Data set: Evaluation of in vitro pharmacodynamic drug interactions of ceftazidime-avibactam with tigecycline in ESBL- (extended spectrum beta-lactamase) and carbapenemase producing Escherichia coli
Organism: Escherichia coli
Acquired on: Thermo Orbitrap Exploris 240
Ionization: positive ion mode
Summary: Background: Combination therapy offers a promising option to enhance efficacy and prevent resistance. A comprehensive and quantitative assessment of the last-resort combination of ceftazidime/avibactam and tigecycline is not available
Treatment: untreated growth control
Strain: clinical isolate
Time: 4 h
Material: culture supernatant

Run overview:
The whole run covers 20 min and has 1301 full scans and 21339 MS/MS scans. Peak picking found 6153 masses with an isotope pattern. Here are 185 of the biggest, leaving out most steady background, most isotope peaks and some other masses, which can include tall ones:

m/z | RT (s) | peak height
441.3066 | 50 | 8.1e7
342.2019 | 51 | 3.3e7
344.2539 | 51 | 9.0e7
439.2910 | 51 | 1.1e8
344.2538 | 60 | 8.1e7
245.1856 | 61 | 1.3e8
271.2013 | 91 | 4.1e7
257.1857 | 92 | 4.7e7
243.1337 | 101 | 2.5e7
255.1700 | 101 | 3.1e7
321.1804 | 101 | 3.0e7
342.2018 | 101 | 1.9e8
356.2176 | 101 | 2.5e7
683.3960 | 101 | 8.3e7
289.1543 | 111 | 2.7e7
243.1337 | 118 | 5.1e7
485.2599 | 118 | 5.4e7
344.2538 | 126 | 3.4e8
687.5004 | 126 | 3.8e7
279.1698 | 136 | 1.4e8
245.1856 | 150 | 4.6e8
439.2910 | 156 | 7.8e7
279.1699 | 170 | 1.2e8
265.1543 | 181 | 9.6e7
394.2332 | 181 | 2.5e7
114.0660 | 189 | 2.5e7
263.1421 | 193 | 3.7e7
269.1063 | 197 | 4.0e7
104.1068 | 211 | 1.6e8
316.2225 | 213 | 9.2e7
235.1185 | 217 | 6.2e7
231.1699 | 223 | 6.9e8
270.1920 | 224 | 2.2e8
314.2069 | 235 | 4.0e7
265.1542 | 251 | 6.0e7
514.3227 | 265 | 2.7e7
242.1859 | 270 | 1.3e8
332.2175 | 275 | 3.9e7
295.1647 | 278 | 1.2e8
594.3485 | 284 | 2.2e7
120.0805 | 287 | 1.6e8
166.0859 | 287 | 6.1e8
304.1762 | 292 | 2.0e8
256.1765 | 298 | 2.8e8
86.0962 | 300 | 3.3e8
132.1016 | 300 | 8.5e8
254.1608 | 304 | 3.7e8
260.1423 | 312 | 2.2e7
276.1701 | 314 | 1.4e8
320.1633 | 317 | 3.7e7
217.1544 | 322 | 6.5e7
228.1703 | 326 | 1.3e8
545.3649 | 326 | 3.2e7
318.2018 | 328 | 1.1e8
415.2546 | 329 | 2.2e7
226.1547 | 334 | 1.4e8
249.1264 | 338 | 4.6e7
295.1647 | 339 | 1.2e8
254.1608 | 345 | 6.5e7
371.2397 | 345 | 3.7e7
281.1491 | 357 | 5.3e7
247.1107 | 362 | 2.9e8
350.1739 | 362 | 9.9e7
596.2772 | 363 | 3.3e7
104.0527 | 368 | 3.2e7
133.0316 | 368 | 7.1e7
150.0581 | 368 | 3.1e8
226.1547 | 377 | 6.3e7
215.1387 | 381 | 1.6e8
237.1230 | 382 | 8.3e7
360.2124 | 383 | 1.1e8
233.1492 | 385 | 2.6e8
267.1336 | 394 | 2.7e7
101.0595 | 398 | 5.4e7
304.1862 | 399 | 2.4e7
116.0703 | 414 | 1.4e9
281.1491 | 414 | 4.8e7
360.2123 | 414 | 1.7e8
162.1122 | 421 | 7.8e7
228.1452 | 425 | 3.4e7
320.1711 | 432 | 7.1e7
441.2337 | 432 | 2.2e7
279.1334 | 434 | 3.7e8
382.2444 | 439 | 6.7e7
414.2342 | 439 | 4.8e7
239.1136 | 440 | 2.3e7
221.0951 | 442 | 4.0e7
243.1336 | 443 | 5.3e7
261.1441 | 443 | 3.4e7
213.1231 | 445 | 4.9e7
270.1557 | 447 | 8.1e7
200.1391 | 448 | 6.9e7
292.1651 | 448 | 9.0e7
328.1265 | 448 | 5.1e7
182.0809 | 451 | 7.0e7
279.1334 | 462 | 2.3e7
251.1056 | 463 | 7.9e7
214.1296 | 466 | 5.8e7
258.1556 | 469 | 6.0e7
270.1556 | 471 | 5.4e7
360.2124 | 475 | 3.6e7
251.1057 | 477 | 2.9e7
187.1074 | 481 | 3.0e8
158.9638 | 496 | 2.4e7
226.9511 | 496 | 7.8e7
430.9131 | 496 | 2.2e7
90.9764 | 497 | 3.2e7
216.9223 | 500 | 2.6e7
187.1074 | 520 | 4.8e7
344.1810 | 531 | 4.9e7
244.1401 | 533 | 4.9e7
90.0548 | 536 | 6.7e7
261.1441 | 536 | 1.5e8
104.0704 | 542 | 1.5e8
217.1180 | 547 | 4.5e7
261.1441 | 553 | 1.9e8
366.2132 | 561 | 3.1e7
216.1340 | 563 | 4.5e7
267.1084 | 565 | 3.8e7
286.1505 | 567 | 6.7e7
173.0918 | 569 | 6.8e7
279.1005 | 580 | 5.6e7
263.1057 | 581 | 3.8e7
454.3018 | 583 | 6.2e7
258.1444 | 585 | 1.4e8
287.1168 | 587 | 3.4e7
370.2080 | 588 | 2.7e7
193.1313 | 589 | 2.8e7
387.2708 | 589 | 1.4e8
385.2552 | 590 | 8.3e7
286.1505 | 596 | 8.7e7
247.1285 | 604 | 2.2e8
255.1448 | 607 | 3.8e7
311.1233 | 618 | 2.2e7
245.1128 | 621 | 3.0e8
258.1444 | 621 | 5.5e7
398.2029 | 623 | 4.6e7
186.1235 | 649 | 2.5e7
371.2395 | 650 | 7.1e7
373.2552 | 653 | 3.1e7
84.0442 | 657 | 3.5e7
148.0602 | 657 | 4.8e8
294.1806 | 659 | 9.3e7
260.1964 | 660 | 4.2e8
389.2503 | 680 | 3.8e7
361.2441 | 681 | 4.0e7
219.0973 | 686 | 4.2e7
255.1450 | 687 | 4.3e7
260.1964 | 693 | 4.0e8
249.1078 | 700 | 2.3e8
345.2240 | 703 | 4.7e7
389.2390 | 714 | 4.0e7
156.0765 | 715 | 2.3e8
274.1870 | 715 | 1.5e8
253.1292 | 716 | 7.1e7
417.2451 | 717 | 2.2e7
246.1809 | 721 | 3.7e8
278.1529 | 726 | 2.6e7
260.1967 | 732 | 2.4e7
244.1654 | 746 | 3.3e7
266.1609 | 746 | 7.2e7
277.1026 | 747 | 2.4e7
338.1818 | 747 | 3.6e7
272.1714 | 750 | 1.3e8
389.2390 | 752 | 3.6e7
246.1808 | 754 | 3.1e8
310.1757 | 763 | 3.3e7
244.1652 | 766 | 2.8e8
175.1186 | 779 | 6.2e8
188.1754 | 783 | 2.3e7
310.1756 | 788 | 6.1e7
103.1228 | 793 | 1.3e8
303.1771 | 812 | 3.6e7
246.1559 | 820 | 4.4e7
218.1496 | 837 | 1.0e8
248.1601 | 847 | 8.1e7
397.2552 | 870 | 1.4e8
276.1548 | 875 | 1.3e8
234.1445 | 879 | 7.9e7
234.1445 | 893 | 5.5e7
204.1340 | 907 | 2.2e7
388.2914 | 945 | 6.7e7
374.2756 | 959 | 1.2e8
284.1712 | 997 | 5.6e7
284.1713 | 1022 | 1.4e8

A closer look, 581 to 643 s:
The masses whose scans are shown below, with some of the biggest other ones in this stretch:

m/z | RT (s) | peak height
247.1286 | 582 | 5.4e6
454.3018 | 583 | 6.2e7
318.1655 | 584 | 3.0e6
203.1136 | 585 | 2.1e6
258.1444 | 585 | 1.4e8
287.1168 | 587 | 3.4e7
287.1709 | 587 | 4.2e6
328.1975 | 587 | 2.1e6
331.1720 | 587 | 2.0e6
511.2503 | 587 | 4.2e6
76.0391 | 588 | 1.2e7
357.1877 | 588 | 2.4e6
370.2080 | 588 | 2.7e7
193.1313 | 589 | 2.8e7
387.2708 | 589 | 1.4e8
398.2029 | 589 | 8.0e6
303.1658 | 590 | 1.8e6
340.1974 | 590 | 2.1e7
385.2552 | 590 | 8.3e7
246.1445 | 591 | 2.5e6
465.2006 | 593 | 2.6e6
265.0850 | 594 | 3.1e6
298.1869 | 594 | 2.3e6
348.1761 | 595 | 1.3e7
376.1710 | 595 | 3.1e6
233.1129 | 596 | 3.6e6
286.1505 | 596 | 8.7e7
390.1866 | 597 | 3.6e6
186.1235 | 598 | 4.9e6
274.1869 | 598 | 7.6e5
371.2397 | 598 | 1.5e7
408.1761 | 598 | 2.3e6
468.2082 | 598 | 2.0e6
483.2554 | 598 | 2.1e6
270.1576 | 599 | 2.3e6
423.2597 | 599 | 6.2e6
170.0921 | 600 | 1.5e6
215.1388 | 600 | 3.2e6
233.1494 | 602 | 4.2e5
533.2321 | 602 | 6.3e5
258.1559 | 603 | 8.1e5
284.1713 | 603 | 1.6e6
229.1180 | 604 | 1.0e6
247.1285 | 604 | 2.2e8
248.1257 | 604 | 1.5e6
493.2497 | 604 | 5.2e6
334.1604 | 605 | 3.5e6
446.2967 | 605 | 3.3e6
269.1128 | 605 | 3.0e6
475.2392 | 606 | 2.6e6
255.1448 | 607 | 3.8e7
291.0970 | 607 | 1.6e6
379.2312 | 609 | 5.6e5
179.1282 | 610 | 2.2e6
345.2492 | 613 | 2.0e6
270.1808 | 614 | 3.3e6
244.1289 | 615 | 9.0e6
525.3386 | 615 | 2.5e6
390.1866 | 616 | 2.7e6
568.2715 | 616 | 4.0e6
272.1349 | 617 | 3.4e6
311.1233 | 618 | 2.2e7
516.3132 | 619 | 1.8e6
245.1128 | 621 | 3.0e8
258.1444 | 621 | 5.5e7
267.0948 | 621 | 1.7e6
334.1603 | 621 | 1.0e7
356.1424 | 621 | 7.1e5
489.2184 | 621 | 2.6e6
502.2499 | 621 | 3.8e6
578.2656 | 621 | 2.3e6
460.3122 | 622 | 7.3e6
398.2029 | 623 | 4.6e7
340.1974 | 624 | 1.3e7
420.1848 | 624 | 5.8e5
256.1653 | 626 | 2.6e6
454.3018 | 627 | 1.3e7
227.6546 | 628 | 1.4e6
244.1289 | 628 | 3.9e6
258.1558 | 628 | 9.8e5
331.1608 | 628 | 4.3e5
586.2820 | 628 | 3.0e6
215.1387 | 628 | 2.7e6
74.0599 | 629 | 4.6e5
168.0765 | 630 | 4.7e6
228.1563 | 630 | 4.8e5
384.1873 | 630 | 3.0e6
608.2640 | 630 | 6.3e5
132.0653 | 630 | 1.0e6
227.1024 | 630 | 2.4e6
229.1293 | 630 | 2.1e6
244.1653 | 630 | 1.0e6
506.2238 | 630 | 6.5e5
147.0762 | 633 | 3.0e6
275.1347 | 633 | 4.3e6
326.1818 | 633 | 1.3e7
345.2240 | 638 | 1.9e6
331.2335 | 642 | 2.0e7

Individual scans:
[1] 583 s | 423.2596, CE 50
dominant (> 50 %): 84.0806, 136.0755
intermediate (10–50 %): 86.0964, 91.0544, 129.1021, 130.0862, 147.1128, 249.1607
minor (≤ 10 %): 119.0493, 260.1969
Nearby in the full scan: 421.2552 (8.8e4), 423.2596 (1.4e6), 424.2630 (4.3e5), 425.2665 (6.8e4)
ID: Likely formula C21H34N4O5 ([M+H]+, ion C21H35N4O5+). Class: Polypeptides.
Annotated peaks: 84.0806 C5H10N+; 86.0964 C5H12N+; 91.0544 C7H7+; 119.0493 C8H7O+; 129.1021 C6H13N2O+; 130.0862 C6H12NO2+; 136.0755 C8H10NO+; 147.1128 C6H15N2O2+; 260.1969 C12H26N3O3+
Possible structures for C21H34N4O5 [M+H]+ (probability): tyrosylleucyllysine, CC(C)CC(NC(=O)C(N)Cc1ccc(O)cc1)C(=O)NC(CCCCN)C(=O)O: 0.18; tyrosylisoleucyllysine, CCC(C)C(NC(=O)C(N)Cc1ccc(O)cc1)C(=O)NC(CCCCN)C(=O)O: 0.04; none of these: 0.78

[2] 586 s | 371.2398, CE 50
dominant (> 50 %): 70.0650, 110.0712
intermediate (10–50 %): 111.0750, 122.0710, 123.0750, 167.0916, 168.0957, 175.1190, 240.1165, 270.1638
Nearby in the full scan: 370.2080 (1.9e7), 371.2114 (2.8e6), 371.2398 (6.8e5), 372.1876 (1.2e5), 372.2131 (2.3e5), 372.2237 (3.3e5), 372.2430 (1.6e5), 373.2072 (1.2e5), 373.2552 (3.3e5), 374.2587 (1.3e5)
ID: Tentatively prolylvalylarginine, CC(C)C(NC(=O)C1CCCN1)C(=O)NC(CCCN=C(N)N)C(=O)O or a related isomer (C16H30N6O4, [M+H]+). A better scan would help confirm this. The spectrum may be mixed.
Annotated peaks: 70.0650 C4H8N+; 110.0712 C5H8N3+; 122.0710 C6H8N3+; 167.0916 C7H11N4O+; 175.1190 C6H15N4O2+

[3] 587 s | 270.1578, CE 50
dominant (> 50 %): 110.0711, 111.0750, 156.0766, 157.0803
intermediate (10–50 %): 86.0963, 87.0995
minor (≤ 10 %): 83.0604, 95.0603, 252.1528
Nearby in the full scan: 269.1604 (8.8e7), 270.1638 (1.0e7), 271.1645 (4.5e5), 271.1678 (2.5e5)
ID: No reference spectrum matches. No formula scored well. Low-mass fragments fit 156.0766 C6H10N3O2+, 110.0711 C5H8N3+, 95.0603 C5H7N2+, 86.0963 C5H12N+, 83.0604 C4H7N2+. Commonly read as 110.0711 (histidine immonium), 86.0963 (leucine or isoleucine immonium), though other structures fit. The spectrum may be mixed.

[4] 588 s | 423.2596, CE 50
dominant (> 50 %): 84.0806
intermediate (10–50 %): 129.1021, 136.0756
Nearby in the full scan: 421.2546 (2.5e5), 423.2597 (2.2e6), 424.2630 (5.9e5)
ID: Likely formula C21H34N4O5 ([M+H]+, ion C21H35N4O5+).
Annotated peaks: 84.0806 C5H10N+; 129.1021 C6H13N2O+; 136.0756 C8H10NO+

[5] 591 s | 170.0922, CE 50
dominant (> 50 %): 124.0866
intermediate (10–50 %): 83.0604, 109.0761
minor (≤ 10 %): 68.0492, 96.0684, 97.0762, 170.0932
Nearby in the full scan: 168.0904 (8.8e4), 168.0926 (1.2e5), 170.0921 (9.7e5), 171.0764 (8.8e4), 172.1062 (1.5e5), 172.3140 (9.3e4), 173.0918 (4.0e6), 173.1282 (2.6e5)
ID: Likely 1-Methyl-L-histidine, Cn1cnc(CC(N)C(=O)O)c1 (C7H11N3O2, [M+H]+).
Annotated peaks: 68.0492 C4H6N+; 83.0604 C4H7N2+ loss of C3H5NO2; 97.0762 C5H9N2+ loss of C2H3NO2; 109.0761 C6H9N2+ loss of CH3NO2; 124.0866 C6H10N3+ loss of CH2O2; 170.0932 precursor
Possible structures for C7H11N3O2 [M+H]+ (probability): 1-Methyl-L-histidine, Cn1cnc(CC(N)C(=O)O)c1: 0.88; none of these: 0.12

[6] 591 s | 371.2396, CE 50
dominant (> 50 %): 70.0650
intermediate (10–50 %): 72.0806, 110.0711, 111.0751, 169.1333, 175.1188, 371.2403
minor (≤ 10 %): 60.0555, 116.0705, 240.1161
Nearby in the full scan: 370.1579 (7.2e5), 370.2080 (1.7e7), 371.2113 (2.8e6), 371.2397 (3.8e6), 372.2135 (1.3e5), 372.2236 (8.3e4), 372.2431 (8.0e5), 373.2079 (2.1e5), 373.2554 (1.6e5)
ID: Tentatively prolylvalylarginine, CC(C)C(NC(=O)C1CCCN1)C(=O)NC(CCCN=C(N)N)C(=O)O or a related isomer (C16H30N6O4, [M+H]+). Class: Polypeptides.
Annotated peaks: 70.0650 C4H8N+; 72.0806 C4H10N+; 110.0711 C5H8N3+; 116.0705 C5H10NO2+; 169.1333 C9H17N2O+; 175.1188 C6H15N4O2+; 371.2403 precursor

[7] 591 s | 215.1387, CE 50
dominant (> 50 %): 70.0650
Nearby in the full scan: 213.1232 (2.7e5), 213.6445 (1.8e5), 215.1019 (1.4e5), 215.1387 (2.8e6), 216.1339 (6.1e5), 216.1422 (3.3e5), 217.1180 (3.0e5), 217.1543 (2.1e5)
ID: Tentatively H-Pro-Val-OH, CC(C)C(NC(=O)C1CCCN1)C(=O)O or a related isomer (C10H18N2O3, [M+H]+).
Annotated peaks: 70.0650 C4H8N+
Possible structures for C10H18N2O3 [M+H]+ (probability): H-Pro-Val-OH, CC(C)C(NC(=O)C1CCCN1)C(=O)O: 0.39; none of these: 0.61

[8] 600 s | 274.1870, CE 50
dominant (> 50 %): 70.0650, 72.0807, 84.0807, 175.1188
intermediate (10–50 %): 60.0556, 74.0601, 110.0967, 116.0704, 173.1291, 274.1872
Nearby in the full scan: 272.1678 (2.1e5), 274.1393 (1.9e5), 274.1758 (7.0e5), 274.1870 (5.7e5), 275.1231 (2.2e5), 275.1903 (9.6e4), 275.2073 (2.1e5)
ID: C11H23N5O3, [M+H]+: Valylarginine or an isomer (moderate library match). CC(C)C(N)C(=O)NC(CCCN=C(N)N)C(=O)O.
Annotated peaks: 70.0650 C4H8N+; 72.0807 C4H10N+; 84.0807 C5H10N+; 116.0704 C5H10NO2+; 175.1188 C6H15N4O2+ loss of C5H9NO; 274.1872 precursor

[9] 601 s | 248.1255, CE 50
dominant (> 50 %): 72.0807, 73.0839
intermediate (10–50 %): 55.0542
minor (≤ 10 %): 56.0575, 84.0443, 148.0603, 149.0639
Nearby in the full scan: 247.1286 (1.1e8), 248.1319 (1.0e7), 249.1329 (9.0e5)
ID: Composition C12H19NNaO3+; not identified further. Another ion of the same compound would help confirm this.
Annotated peaks: 55.0542 C4H7+; 72.0807 C4H10N+; 84.0443 C4H6NO+

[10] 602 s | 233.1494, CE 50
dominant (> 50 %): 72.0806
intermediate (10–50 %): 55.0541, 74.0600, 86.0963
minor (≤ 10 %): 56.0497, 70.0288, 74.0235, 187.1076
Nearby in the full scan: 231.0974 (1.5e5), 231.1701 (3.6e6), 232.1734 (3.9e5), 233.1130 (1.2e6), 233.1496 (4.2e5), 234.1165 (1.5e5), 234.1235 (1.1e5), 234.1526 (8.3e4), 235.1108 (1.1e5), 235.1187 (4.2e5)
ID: Likely formula C10H20N2O4 ([M+H]+, ion C10H21N2O4+).
Annotated peaks: 55.0541 C4H7+; 56.0497 C3H6N+; 70.0288 C3H4NO+; 72.0806 C4H10N+; 74.0235 C2H4NO2+; 74.0600 C3H8NO+; 86.0963 C5H12N+; 187.1076 C8H15N2O3+ loss of C2H6O

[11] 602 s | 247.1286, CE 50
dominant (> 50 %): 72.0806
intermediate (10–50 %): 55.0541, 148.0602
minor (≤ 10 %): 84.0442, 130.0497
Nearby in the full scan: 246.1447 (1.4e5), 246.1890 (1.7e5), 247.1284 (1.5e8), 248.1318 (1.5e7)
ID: Neutral formula C10H18N2O5 ([M+H]+); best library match Val-Glu, SMILES CC(C)C(N)C(=O)NC(CCC(=O)O)C(=O)O.
Annotated peaks: 55.0541 C4H7+; 72.0806 C4H10N+ valine immonium; 84.0442 C4H6NO+; 130.0497 C5H8NO3+; 148.0602 C5H10NO4+ loss of C5H9NO

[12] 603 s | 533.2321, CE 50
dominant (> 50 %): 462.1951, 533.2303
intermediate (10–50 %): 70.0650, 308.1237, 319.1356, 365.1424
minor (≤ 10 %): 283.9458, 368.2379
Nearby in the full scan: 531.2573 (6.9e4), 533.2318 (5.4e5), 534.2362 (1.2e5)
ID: Likely formula C22H34N6O8 ([M+Na]+, ion C22H34N6NaO8+). Class: Polypeptides.
Annotated peaks: 70.0650 C4H8N+; 308.1237 C14H18N3O5+; 365.1424 C14H22N4NaO6+; 462.1951 C19H29N5NaO7+ loss of C3H5NO; 533.2303 precursor
Possible structures for C22H34N6O8 [M+Na]+ (probability): CC(NC(=O)C1CCCN1C(=O)CNC(=O)C1CC(O)CN1C(=O)C1CCCN1C(=O)CN)C(=O)O: 0.10; none of these: 0.90

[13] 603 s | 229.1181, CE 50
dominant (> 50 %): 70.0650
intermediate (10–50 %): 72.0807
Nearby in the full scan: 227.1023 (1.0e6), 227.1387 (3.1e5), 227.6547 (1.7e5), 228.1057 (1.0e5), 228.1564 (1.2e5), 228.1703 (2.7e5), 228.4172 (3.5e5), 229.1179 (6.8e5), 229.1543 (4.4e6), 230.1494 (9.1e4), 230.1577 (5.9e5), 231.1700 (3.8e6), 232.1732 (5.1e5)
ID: Likely formula C10H16N2O4 ([M+H]+, ion C10H17N2O4+).
Annotated peaks: 70.0650 C4H8N+; 72.0807 C4H10N+

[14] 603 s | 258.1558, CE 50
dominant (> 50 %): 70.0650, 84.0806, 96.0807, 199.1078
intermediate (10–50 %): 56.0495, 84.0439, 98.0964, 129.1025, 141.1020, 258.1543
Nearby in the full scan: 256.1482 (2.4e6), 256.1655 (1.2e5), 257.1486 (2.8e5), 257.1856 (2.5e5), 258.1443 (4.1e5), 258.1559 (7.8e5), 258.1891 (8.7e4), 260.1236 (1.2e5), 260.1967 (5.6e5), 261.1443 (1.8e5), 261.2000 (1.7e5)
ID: Best ion formula, uncertain: C10H20N5O3+.
Annotated peaks: 56.0495 C3H6N+; 70.0650 C4H8N+; 84.0439 C4H6NO+; 84.0806 C5H10N+; 96.0807 C6H10N+; 98.0964 C6H12N+; 129.1025 C6H13N2O+; 141.1020 C7H13N2O+; 199.1078 C9H15N2O3+ loss of CH5N3; 258.1543 precursor

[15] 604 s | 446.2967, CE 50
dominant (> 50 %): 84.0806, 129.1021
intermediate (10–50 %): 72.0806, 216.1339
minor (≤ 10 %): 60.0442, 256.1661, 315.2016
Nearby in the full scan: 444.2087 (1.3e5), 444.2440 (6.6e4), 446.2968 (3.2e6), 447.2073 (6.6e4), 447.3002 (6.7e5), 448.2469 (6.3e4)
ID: Likely formula C20H39N5O6 ([M+H]+, ion C20H40N5O6+).
Annotated peaks: 60.0442 C2H6NO+; 72.0806 C4H10N+; 84.0806 C5H10N+; 129.1021 C6H13N2O+; 216.1339 C9H18N3O3+; 256.1661 C12H22N3O3+; 315.2016 C14H27N4O4+

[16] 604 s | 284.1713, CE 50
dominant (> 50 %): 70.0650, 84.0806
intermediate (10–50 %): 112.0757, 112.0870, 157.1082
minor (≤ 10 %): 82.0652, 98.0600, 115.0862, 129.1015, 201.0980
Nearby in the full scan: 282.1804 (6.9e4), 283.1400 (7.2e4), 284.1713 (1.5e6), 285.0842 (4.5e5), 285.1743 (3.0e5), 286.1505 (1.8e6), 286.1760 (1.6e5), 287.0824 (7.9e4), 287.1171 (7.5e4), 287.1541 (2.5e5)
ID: Composition C12H22N5O3+; not identified further. Class: Carboxylic acids and derivatives.
Annotated peaks: 70.0650 C4H8N+; 82.0652 C5H8N+; 84.0806 C5H10N+; 98.0600 C5H8NO+; 112.0757 C6H10NO+; 112.0870 C5H10N3+; 115.0862 C5H11N2O+; 129.1015 C6H13N2O+; 157.1082 C6H13N4O+; 201.0980 C7H13N4O3+ loss of C5H9N

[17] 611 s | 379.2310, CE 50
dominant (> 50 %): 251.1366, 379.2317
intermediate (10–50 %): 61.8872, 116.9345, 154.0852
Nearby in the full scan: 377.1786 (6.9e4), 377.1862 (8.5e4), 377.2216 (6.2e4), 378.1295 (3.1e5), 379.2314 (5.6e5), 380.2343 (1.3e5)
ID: Likely formula C17H32N4O4 ([M+Na]+, ion C17H32N4NaO4+). Another ion of the same compound would help confirm this.
Annotated peaks: 154.0852 C8H12NO2+; 251.1366 C11H20N2NaO3+; 379.2317 precursor

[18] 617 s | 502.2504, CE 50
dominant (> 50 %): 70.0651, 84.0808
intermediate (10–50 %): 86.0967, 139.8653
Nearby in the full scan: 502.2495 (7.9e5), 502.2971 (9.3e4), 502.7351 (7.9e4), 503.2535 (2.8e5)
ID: Composition C21H36N5O9+; not identified further. Class: Polypeptides. A better scan would help confirm this.
Annotated peaks: 70.0651 C4H8N+; 84.0808 C5H10N+; 86.0967 C5H12N+

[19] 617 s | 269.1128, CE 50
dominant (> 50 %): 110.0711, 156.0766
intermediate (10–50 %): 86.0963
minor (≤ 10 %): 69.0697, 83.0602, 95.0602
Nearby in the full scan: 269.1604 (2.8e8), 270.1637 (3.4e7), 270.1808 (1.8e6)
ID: Best ion formula, uncertain: C12H17N2O5+. The call may need more than this one scan. The spectrum may be mixed.

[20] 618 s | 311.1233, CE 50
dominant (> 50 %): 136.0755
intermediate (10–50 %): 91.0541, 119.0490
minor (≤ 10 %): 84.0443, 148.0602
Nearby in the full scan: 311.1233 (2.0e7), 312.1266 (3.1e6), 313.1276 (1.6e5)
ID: Likely tyrosylglutamic acid, NC(Cc1ccc(O)cc1)C(=O)NC(CCC(=O)O)C(=O)O or a close isomer (C14H18N2O6, [M+H]+). Class: Carboxylic acids and derivatives.
Annotated peaks: 84.0443 C4H6NO+; 91.0541 C7H7+; 119.0490 C8H7O+; 136.0755 C8H10NO+; 148.0602 C5H10NO4+

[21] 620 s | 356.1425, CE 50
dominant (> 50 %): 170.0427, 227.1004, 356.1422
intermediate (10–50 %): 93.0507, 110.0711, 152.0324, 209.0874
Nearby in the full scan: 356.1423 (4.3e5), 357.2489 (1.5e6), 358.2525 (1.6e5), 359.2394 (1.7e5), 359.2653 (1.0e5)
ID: Likely formula C13H23N3O7 ([M+Na]+, ion C13H23N3NaO7+).
Annotated peaks: 110.0711 C5H8N3+; 152.0324 C5H7NNaO3+; 170.0427 C5H9NNaO4+; 227.1004 C8H16N2NaO4+; 356.1422 precursor

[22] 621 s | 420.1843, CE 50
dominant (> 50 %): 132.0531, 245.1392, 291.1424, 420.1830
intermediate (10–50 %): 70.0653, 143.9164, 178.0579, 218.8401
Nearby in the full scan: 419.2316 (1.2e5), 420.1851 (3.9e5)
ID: Likely formula C17H27N5O6 ([M+Na]+, ion C17H27N5NaO6+).
Annotated peaks: 70.0653 C4H8N+; 132.0531 C5H7N3Na+; 178.0579 C6H9N3NaO2+; 245.1392 C13H17N4O+; 291.1424 C12H20N4NaO3+; 420.1830 precursor

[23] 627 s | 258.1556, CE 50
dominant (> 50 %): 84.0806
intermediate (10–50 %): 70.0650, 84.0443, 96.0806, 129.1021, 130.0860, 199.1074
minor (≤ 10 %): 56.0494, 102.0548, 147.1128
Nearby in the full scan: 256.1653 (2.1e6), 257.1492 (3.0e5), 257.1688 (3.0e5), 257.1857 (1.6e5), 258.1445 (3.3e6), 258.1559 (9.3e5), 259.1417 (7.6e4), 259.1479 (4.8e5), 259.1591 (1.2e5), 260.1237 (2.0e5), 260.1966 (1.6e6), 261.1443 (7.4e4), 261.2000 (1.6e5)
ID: Best ion formula, uncertain: C10H20N5O3+. Class: Carboxylic acids and derivatives. The spectrum may be mixed.
Annotated peaks: 56.0494 C3H6N+; 70.0650 C4H8N+; 84.0443 C4H6NO+; 84.0806 C5H10N+; 96.0806 C6H10N+; 102.0548 C4H8NO2+; 129.1021 C6H13N2O+; 130.0860 C6H12NO2+; 147.1128 C6H15N2O2+; 199.1074 C9H15N2O3+ loss of CH5N3

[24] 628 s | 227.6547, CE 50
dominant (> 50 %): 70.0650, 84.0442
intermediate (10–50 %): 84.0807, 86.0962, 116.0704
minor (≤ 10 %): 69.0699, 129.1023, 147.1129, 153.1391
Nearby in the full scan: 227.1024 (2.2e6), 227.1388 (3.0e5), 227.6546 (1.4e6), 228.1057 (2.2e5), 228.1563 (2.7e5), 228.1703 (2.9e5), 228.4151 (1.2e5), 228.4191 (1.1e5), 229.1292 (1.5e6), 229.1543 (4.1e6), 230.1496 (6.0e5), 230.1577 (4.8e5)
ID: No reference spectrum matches. No formula scored well.

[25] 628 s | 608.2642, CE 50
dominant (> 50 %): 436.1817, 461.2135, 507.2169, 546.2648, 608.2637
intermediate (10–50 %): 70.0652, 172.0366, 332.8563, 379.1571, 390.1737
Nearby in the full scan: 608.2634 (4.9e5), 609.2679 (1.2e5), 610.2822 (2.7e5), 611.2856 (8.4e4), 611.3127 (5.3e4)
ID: Likely formula C24H39N7O10 ([M+Na]+, ion C24H39N7NaO10+).
Annotated peaks: 70.0652 C4H8N+; 436.1817 C19H26N5O7+; 507.2169 C20H32N6NaO8+; 546.2648 C23H37N7NaO7+ loss of CH2O3; 608.2637 precursor

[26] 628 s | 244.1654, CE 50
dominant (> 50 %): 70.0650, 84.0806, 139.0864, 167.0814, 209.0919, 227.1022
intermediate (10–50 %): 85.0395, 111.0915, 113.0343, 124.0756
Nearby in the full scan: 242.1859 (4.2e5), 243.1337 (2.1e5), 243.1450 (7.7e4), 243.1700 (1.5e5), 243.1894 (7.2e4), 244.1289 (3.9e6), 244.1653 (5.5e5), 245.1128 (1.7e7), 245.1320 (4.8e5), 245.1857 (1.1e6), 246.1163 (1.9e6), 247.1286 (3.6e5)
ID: Likely formula C11H21N3O3 ([M+H]+, ion C11H22N3O3+). A better scan would help confirm this. The spectrum may be mixed.
Annotated peaks: 70.0650 C4H8N+; 84.0806 C5H10N+; 85.0395 C3H5N2O+; 111.0915 C6H11N2+; 113.0343 C4H5N2O2+; 124.0756 C7H10NO+; 139.0864 C7H11N2O+; 167.0814 C8H11N2O2+
Possible structures for C11H21N3O3 [M+H]+ (probability): prolyllysine, NCCCCC(NC(=O)C1CCCN1)C(=O)O: 0.13; N6-Prolyl-Lysine, NC(CCCCNC(=O)C1CCCN1)C(=O)O: 0.04; none of these: 0.83

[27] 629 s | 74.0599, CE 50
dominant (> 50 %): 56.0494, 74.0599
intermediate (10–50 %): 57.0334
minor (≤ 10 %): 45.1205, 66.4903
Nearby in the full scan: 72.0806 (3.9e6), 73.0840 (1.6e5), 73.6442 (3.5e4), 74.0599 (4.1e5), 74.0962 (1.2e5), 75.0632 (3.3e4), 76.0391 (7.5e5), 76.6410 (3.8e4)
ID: Likely formula C3H7NO ([M+H]+, ion C3H8NO+).
Annotated peaks: 56.0494 C3H6N+ loss of H2O; 57.0334 C3H5O+ loss of NH3; 74.0599 precursor
Possible structures for C3H7NO [M+H]+ (probability): Aminoacetone, CC(=O)CN: 0.39; Propanamide, CCC(N)=O: 0.09; 2-aminoprop-2-en-1-ol, C=C(N)CO: 0.03; none of these: 0.49

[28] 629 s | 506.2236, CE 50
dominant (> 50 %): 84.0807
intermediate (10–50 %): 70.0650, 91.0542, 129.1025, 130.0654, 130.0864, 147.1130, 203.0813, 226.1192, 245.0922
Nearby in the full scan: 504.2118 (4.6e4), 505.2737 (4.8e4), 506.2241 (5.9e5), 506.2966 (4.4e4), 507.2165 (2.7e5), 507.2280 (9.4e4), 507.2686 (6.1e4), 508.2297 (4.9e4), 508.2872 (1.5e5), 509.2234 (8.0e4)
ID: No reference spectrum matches. No formula scored well. Low-mass fragments fit 147.1130 C6H15N2O2+, 130.0864 C6H12NO2+, 130.0654 C9H8N+, 129.1025 C6H13N2O+, 91.0542 C7H7+, 84.0807 C5H10N+, 70.0650 C4H8N+. Commonly read as 130.0654 (indole methylene), 91.0542 (benzyl or tropylium), 84.0807 (lysine or pipecolate immonium), though other structures fit.

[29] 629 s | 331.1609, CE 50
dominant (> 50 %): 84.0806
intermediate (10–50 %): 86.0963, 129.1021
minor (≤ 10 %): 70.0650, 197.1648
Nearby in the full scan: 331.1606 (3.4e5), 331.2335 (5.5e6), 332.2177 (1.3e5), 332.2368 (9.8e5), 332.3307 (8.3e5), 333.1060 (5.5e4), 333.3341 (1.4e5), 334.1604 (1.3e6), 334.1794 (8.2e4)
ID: Likely formula C13H22N4O6 ([M+H]+, ion C13H23N4O6+). A better scan would help confirm this. The spectrum may be mixed.
Annotated peaks: 70.0650 C4H8N+; 84.0806 C5H10N+; 86.0963 C5H12N+; 129.1021 C6H13N2O+; 197.1648 C11H21N2O+

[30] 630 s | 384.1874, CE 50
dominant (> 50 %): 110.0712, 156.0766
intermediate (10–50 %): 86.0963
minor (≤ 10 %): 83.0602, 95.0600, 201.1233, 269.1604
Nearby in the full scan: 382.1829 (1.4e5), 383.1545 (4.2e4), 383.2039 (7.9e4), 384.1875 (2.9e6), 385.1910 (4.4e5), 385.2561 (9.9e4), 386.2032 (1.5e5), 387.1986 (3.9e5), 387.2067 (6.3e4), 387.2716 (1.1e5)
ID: Tentatively CC(C)CC(NC(=O)C(N)Cc1cnc[nH]1)C(=O)NC(CC(=O)O)C(=O)O or a related isomer (C16H25N5O6, [M+H]+).
Annotated peaks: 83.0602 C4H7N2+; 86.0963 C5H12N+; 95.0600 C5H7N2+; 110.0712 C5H8N3+; 156.0766 C6H10N3O2+; 201.1233 C9H17N2O3+; 269.1604 C12H21N4O3+
Possible structures for C16H25N5O6 [M+H]+ (probability): CC(C)CC(NC(=O)C(N)Cc1cnc[nH]1)C(=O)NC(CC(=O)O)C(=O)O: 0.11; CCC(C)C(NC(=O)C(N)Cc1cnc[nH]1)C(=O)NC(CC(=O)O)C(=O)O: 0.06; none of these: 0.83

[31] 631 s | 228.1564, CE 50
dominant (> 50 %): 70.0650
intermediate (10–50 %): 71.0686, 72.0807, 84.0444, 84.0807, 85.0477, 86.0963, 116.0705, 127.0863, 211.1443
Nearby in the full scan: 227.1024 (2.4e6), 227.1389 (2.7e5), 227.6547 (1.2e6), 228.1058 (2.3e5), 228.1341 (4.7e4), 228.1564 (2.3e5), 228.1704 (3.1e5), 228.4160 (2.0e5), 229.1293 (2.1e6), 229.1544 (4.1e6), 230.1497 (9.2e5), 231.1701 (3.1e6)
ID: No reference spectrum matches. No formula scored well. Low-mass fragments fit 86.0963 C5H12N+, 72.0807 C4H10N+. Commonly read as 86.0963 (leucine or isoleucine immonium), though other structures fit. The spectrum may be mixed.

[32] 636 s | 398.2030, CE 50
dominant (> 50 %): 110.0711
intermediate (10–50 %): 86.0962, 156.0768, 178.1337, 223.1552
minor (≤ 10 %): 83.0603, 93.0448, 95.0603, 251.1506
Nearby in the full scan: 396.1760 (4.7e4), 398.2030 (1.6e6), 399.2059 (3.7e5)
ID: This mass peaks at the same time as that of scan 22, and the two masses fit one molecule, C17H27N5O6, as [M+Na]+ there and [M+H]+ here. Tentatively CCC(C)C(NC(=O)C(N)Cc1cnc[nH]1)C(=O)NC(CCC(=O)O)C(=O)O or a related isomer (C17H27N5O6, [M+H]+). Class: Polypeptides.
Annotated peaks: 83.0603 C4H7N2+; 86.0962 C5H12N+; 93.0448 C5H5N2+; 95.0603 C5H7N2+; 110.0711 C5H8N3+; 156.0768 C6H10N3O2+; 178.1337 C10H16N3+; 223.1552 C11H19N4O+; 251.1506 C12H19N4O2+
Possible structures for C17H27N5O6 [M+H]+ (probability): CCC(C)C(NC(=O)C(N)Cc1cnc[nH]1)C(=O)NC(CCC(=O)O)C(=O)O: 0.40; CC(C)CC(NC(=O)C(N)Cc1cnc[nH]1)C(=O)NC(CCC(=O)O)C(=O)O: 0.08; none of these: 0.52

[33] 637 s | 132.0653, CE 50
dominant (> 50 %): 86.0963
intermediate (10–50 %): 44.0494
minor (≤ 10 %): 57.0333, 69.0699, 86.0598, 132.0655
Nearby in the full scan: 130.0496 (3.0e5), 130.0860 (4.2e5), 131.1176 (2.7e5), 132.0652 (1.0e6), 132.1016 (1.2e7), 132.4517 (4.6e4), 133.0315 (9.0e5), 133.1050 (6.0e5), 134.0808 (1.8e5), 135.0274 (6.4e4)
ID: Composition C5H10NO3+; not identified further. Some main peaks are unassigned, so the spectrum may be mixed. The spectrum may be mixed.

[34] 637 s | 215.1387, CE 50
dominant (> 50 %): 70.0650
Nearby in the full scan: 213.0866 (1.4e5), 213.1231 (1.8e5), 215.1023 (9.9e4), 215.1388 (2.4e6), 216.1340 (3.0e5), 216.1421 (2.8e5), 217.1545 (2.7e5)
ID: Likely H-Pro-Val-OH, CC(C)C(NC(=O)C1CCCN1)C(=O)O or a close isomer (C10H18N2O3, [M+H]+). Class: Carboxylic acids and derivatives.
Annotated peaks: 70.0650 C4H8N+

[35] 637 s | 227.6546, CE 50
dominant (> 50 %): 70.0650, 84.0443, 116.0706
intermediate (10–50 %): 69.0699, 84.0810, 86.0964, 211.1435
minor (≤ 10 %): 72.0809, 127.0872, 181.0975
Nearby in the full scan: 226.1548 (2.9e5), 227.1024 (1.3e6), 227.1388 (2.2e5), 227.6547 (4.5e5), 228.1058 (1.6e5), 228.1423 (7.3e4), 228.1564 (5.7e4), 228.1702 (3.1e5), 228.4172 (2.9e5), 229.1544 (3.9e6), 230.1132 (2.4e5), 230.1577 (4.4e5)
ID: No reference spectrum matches. No formula scored well.

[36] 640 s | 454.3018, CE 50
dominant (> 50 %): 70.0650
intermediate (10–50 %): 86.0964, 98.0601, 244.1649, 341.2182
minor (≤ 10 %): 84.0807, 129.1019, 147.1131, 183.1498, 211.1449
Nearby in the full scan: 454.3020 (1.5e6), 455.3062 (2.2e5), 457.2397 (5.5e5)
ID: Likely formula C22H39N5O5 ([M+H]+, ion C22H40N5O5+).
Annotated peaks: 70.0650 C4H8N+; 84.0807 C5H10N+; 86.0964 C5H12N+; 98.0601 C5H8NO+; 129.1019 C6H13N2O+; 147.1131 C6H15N2O2+; 183.1498 C10H19N2O+; 244.1649 C11H22N3O3+; 341.2182 C16H29N4O4+
Possible structures for C22H39N5O5 [M+H]+ (probability): CCC(C)C(N)C(=O)N1CCCC1C(=O)N1CCCC1C(=O)NC(CCCCN)C(=O)O (in silico): 0.20; none of these: 0.80

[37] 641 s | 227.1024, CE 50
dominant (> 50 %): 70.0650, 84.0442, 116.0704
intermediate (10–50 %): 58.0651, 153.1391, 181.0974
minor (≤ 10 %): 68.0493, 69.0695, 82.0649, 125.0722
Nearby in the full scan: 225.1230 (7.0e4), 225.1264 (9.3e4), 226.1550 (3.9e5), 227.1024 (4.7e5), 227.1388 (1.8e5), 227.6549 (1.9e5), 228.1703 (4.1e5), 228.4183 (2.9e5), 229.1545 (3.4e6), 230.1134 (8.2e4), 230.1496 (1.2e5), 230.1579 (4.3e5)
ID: C10H14N2O4, [M+H]+: PyroGlu-Pro or an isomer (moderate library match). O=C1CCC(C(=O)N2CCCC2C(=O)O)N1.
Annotated peaks: 70.0650 C4H8N+; 84.0442 C4H6NO+; 116.0704 C5H10NO2+; 181.0974 C9H13N2O2+ loss of CH2O2

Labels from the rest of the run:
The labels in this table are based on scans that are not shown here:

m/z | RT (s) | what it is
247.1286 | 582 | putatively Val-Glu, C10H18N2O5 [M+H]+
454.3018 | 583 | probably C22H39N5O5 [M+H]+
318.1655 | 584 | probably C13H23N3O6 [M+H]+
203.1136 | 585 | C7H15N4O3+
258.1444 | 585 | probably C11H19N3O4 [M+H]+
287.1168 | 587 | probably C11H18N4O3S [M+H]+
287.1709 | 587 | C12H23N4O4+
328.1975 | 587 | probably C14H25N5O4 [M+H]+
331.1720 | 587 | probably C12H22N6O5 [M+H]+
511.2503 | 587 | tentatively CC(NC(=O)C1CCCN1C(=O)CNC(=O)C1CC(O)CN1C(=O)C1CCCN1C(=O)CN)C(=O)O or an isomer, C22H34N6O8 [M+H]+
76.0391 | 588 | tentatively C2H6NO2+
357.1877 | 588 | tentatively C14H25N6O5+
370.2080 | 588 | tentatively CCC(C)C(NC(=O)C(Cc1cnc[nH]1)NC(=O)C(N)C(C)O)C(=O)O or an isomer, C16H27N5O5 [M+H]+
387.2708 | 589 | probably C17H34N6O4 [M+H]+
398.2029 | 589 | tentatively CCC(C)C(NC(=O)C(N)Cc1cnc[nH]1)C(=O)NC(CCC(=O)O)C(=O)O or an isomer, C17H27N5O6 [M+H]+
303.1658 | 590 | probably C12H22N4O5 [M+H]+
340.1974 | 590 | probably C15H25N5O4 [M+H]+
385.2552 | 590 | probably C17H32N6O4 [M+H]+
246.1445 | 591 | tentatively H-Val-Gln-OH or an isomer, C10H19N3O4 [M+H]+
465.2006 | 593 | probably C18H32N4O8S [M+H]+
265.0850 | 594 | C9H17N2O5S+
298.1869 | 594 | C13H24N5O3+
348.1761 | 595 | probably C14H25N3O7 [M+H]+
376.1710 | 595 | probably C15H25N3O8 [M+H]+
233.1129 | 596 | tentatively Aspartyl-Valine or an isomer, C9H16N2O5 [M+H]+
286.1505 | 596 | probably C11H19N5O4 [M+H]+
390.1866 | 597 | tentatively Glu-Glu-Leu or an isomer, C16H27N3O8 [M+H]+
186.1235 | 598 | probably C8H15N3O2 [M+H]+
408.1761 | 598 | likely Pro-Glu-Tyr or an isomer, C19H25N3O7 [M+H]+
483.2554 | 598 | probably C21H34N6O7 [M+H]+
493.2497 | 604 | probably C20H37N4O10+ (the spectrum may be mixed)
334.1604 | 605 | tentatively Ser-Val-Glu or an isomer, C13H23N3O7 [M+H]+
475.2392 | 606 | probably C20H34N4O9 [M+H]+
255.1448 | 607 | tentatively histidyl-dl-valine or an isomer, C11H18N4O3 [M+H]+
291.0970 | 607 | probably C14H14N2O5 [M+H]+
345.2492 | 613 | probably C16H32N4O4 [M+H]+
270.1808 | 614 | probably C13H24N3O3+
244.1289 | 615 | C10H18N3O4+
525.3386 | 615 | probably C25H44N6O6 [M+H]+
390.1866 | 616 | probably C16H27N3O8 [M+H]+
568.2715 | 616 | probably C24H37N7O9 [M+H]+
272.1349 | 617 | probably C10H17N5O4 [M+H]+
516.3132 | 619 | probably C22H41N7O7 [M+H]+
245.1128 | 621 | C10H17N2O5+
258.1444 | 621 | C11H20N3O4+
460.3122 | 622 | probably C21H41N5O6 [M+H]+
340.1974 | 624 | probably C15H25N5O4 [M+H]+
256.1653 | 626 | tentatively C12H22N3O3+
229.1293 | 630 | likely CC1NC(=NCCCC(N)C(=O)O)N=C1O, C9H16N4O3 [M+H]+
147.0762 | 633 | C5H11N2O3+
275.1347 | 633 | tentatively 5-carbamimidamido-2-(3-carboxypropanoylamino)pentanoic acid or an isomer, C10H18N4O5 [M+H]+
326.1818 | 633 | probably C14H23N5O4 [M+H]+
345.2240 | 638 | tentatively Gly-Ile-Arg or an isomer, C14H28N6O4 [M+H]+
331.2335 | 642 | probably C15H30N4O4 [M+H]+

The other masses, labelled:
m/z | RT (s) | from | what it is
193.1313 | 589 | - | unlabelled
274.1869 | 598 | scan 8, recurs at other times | tentatively Valylarginine or an isomer, C11H23N5O3 [M+H]+ (perhaps background, or a peak's tail)
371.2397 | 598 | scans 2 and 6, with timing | tentatively prolylvalylarginine or an isomer, C16H30N6O4 [M+H]+ (the spectrum may be mixed), though it may just be [2M+H]+ of the molecule that gives 186.1235 (C8H15N3O2)
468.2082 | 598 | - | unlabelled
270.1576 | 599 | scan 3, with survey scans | probably an isotope peak of 269.1604
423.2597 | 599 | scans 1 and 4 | probably C21H34N4O5 [M+H]+
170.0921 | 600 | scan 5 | likely 1-Methyl-L-histidine, C7H11N3O2 [M+H]+
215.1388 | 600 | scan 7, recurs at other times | tentatively H-Pro-Val-OH or an isomer, C10H18N2O3 [M+H]+ (perhaps background, or a peak's tail)
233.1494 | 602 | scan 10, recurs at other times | probably C10H20N2O4 [M+H]+ (perhaps background, or a peak's tail)
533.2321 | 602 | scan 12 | probably C22H34N6O8 [M+Na]+
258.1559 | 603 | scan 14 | tentatively C10H20N5O3+
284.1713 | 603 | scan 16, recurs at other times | C12H22N5O3+ (perhaps background, or a peak's tail)
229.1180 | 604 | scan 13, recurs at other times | probably C10H16N2O4 [M+H]+ (perhaps background, or a peak's tail)
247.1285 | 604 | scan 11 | putatively Val-Glu, C10H18N2O5 [M+H]+
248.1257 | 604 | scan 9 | probably C12H19NNaO3+
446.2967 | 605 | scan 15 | probably C20H39N5O6 [M+H]+
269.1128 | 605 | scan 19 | tentatively C12H17N2O5+ (the spectrum may be mixed)
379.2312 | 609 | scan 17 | probably C17H32N4O4 [M+Na]+
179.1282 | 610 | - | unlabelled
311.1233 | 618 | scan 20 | likely tyrosylglutamic acid or an isomer, C14H18N2O6 [M+H]+
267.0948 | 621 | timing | probably [M+Na]+ of the molecule that gives 245.1128 (C10H16N2O5)
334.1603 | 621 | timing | probably [M+H]+ of the molecule that gives 356.1424 (C13H23N3O7)
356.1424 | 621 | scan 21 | probably C13H23N3O7 [M+Na]+
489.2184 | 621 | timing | probably [2M+H]+ of the molecule that gives 245.1128 (C10H16N2O5)
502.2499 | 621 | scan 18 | probably C21H36N5O9+
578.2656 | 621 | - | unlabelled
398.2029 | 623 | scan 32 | tentatively CCC(C)C(NC(=O)C(N)Cc1cnc[nH]1)C(=O)NC(CCC(=O)O)C(=O)O or an isomer, C17H27N5O6 [M+H]+
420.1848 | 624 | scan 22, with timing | probably [M+Na]+ of the molecule that gives 398.2029 (C17H27N5O6)
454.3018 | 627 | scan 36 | probably C22H39N5O5 [M+H]+
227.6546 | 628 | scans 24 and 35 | unlabelled
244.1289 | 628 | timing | probably [M+NH4]+ of the molecule that gives 227.1024 (tentatively PyroGlu-Pro or an isomer)
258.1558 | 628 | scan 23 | tentatively C10H20N5O3+ (the spectrum may be mixed)
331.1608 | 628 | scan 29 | probably C13H22N4O6 [M+H]+ (the spectrum may be mixed)
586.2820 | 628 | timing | probably [M+H]+ of the molecule that gives 608.2640 (C24H39N7O10)
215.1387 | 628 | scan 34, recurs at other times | likely H-Pro-Val-OH or an isomer, C10H18N2O3 [M+H]+ (perhaps background, or a peak's tail)
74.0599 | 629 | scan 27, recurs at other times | probably C3H7NO [M+H]+ (perhaps background, or a peak's tail)
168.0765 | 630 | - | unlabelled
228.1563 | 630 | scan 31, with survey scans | probably an isotope peak of 227.6546
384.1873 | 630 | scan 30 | tentatively CC(C)CC(NC(=O)C(N)Cc1cnc[nH]1)C(=O)NC(CC(=O)O)C(=O)O or an isomer, C16H25N5O6 [M+H]+
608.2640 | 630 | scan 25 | probably C24H39N7O10 [M+Na]+
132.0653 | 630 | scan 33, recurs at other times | probably C5H10NO3+ (the spectrum may be mixed) (perhaps background, or a peak's tail)
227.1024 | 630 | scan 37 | tentatively PyroGlu-Pro or an isomer, C10H14N2O4 [M+H]+
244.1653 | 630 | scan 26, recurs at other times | probably C11H21N3O3 [M+H]+ (the spectrum may be mixed) (perhaps background, or a peak's tail)
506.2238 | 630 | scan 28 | unlabelled

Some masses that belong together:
- At 621 s, 2 masses probably come from one molecule, C13H23N3O7: 356.1424 [M+Na]+ and 334.1603 [M+H]+.
- At 621 s, 3 masses probably come from one molecule, C10H16N2O5: 245.1128 [M+H]+, 267.0948 [M+Na]+ and 489.2184 [2M+H]+.
- At 623 s, 2 masses probably come from one molecule, tentatively CCC(C)C(NC(=O)C(N)Cc1cnc[nH]1)C(=O)NC(CCC(=O)O)C(=O)O or an isomer (C17H27N5O6): 398.2029 [M+H]+ and 420.1848 [M+Na]+.
- At 630 s, 2 masses probably come from one molecule, C24H39N7O10: 608.2640 [M+Na]+ and 586.2820 [M+H]+.
- At 630 s, 2 masses probably come from one molecule, tentatively PyroGlu-Pro or an isomer (C10H14N2O4): 227.1024 [M+H]+ and 244.1289 [M+NH4]+.